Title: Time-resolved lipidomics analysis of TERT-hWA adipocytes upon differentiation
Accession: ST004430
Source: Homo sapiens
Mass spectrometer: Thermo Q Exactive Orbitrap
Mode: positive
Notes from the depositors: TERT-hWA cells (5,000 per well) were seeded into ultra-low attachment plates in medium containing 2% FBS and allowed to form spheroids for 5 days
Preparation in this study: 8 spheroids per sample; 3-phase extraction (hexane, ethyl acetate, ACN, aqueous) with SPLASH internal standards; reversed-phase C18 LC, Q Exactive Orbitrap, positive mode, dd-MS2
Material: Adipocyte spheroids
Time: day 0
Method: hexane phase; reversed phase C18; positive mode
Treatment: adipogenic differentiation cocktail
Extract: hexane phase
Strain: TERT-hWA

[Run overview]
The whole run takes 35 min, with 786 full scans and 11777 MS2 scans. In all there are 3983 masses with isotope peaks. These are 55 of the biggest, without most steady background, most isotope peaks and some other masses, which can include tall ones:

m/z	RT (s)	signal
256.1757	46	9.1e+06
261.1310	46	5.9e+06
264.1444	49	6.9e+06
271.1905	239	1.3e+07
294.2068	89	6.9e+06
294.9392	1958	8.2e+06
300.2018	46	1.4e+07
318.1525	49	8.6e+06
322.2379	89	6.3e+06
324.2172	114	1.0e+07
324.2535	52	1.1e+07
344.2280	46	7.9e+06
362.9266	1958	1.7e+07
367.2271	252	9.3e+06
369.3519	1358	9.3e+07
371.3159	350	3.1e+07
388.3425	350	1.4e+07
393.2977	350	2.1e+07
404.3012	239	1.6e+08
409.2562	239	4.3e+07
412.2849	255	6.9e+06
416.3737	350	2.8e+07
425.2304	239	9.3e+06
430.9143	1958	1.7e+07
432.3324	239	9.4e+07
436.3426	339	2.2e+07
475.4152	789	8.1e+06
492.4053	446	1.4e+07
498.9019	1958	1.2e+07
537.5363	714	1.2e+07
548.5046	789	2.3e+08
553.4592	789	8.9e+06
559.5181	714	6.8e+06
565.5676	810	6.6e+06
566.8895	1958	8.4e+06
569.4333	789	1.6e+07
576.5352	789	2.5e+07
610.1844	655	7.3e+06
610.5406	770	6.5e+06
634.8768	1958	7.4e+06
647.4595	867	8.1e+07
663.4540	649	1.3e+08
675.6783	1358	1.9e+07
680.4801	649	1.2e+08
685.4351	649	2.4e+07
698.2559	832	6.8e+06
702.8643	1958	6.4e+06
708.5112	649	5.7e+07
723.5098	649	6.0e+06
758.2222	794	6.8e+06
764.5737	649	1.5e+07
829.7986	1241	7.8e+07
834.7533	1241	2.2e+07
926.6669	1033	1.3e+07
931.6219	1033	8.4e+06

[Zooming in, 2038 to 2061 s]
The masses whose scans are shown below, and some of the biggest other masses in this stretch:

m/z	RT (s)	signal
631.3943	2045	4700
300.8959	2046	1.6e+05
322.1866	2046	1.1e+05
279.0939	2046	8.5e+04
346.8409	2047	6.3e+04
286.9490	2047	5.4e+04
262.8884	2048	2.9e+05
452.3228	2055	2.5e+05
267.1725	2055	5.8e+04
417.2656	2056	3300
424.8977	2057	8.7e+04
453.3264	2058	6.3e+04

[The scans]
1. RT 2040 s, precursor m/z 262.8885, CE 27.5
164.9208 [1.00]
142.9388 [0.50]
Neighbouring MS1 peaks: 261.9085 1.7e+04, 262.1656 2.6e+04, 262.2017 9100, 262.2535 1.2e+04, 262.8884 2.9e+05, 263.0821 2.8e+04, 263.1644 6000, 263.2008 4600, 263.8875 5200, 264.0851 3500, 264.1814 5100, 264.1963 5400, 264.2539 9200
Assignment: Reads as inorganic or metal-containing ion. Confidence 0.80.

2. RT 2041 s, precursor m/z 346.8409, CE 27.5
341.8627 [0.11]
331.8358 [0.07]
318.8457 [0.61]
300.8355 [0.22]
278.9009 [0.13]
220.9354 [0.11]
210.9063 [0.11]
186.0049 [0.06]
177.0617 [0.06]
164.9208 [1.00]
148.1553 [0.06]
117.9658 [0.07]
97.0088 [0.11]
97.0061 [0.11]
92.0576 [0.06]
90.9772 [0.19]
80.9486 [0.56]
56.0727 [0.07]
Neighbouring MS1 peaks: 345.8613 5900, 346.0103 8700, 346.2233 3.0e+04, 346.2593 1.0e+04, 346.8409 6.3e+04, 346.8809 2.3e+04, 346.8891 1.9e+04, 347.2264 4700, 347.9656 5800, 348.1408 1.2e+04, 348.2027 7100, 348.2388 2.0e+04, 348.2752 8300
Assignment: Reads as inorganic or metal-containing ion. Confidence 0.80.

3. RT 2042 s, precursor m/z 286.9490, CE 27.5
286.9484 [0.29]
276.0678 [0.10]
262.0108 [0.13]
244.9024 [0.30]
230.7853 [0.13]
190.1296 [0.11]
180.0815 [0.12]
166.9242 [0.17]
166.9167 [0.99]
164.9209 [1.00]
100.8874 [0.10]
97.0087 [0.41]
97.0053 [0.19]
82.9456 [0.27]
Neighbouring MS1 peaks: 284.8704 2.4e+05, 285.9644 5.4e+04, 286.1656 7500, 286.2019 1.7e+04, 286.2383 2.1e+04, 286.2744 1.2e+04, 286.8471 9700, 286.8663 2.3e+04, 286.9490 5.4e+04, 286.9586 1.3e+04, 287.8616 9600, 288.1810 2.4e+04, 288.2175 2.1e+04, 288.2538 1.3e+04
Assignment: Reads as inorganic or metal-containing ion. Confidence 0.80. The spectrum may be mixed.

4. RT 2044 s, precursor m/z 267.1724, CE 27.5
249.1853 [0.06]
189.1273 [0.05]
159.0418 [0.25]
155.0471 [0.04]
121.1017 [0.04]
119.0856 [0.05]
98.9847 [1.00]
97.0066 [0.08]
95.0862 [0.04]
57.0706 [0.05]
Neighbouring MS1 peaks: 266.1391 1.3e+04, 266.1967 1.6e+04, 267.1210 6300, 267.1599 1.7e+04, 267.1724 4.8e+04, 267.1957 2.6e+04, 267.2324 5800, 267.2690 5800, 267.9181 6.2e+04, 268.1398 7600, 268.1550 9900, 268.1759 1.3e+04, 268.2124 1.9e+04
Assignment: [M+H]+ of C12H27O4P; probably Tributyl phosphate, CCCCOP(=O)(OCCCC)OCCCC or a near isomer. Confidence 0.74. Likely class: Organic phosphoric acids and derivatives. The spectrum may be mixed.
Candidates for C12H27O4P [M+H]+, with the chance of each: Tributyl phosphate, CCCCOP(=O)(OCCCC)OCCCC: 0.40; Triisobutyl phosphate, CC(C)COP(=O)(OCC(C)C)OCC(C)C: 0.04; other: 0.56
Peak assignments: m/z 155.0471 C4H12O4P+; m/z 121.1017 C9H13+; m/z 119.0856 C9H11+; m/z 98.9847 H4O4P+; m/z 95.0862 C7H11+; m/z 57.0706 C4H9+

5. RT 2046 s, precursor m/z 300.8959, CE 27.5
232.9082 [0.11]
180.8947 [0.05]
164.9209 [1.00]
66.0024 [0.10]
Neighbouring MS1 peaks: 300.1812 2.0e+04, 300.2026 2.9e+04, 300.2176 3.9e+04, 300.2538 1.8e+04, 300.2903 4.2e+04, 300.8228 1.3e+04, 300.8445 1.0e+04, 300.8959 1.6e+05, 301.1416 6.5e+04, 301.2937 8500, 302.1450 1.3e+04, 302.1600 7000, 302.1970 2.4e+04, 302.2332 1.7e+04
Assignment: Reads as inorganic or metal-containing ion. Confidence 0.80.

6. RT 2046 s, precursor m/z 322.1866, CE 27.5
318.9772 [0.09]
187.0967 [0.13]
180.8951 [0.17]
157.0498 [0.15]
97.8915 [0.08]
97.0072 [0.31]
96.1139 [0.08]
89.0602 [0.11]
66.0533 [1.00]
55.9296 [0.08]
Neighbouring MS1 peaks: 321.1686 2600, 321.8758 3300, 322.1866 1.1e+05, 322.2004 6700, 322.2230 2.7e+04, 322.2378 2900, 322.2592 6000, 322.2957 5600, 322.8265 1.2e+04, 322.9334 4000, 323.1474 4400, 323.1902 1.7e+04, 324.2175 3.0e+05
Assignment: Fragments with one fitting formula: 89.0602 C4H9O2+.

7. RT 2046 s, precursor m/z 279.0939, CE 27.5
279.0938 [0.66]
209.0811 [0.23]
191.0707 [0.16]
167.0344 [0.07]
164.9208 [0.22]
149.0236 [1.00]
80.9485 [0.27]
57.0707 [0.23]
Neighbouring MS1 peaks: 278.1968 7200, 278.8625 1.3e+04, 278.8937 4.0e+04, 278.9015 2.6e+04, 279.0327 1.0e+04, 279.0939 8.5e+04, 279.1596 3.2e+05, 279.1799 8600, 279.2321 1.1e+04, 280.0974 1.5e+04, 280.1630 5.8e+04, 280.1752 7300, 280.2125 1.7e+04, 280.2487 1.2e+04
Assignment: Ion formula probably C18H16OP+. Much of the strong signal is not assigned to this ion. The spectrum may be mixed.

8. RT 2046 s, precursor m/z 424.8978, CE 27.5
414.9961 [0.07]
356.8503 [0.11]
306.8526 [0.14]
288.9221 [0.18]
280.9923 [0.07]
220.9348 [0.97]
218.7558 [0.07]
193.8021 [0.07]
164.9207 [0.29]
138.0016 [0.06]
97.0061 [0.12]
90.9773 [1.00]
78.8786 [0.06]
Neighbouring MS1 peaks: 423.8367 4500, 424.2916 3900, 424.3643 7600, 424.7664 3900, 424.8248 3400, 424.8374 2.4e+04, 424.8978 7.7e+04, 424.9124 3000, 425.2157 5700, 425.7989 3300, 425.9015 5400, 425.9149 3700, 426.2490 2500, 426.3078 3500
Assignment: Reads as inorganic or metal-containing ion. This scan alone may not settle the call. Confidence 0.78.

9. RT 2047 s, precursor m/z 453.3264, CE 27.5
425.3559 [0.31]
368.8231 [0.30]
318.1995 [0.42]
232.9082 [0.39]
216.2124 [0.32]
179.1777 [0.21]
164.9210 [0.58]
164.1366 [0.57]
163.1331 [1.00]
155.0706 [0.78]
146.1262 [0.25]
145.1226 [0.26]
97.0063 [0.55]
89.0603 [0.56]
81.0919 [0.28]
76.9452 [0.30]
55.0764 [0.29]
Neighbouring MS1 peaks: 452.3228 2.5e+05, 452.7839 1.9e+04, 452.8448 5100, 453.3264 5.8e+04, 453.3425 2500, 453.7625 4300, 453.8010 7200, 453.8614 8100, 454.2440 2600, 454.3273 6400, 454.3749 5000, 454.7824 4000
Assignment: Ion formula probably C22H46NO8+. The selected precursor is its M+1 isotope peak.

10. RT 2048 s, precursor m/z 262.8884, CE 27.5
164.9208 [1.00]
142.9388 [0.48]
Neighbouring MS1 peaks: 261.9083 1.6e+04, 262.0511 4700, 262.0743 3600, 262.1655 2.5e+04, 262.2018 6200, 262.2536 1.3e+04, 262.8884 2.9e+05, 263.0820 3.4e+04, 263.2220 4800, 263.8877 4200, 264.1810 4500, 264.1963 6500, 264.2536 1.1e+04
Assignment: Reads as inorganic or metal-containing ion. Confidence 0.80.

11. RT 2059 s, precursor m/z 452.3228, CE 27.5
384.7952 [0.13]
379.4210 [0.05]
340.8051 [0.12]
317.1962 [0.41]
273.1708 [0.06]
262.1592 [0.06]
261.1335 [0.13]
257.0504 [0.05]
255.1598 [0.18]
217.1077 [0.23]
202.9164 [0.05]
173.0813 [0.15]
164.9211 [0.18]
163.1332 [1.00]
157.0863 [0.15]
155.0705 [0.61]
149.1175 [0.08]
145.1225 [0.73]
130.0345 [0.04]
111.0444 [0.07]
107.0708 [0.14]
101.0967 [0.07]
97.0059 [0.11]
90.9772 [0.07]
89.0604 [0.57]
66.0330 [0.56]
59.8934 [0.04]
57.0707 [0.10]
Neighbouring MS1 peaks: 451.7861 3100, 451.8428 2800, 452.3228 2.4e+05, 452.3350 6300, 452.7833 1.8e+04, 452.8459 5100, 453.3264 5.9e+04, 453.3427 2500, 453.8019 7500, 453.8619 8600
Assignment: The ion is C22H46NO8+. Confidence 0.98.
Peak assignments: m/z 217.1077 C10H17O5+; m/z 173.0813 C8H13O4+; m/z 163.1332 C8H19O3+; m/z 157.0863 C8H13O3+; m/z 155.0705 C8H11O3+; m/z 149.1175 C7H17O3+; m/z 145.1225 C8H17O2+; m/z 111.0444 C6H7O2+; m/z 107.0708 C4H11O3+; m/z 101.0967 C6H13O+; m/z 89.0604 C4H9O2+; m/z 57.0707 C4H9+

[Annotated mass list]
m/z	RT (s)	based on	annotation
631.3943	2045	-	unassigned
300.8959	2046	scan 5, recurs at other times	probably an inorganic or metal-containing ion (perhaps background, or a peak's tail)
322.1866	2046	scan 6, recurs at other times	unassigned (perhaps background, or a peak's tail)
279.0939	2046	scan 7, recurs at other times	tentatively C18H16OP+ (the spectrum may be mixed) (perhaps background, or a peak's tail)
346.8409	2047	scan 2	probably an inorganic or metal-containing ion
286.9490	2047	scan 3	probably an inorganic or metal-containing ion
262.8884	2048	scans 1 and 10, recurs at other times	probably an inorganic or metal-containing ion (perhaps background, or a peak's tail)
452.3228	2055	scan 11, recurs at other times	C22H46NO8+ (perhaps background, or a peak's tail)
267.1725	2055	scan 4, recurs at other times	likely Tributyl phosphate or an isomer, C12H27O4P [M+H]+ (the spectrum may be mixed), usually a lab contaminant (perhaps background, or a peak's tail)
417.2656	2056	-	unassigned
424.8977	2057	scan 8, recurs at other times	probably an inorganic or metal-containing ion (perhaps background, or a peak's tail)
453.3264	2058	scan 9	perhaps an isotope peak of C22H46NO8+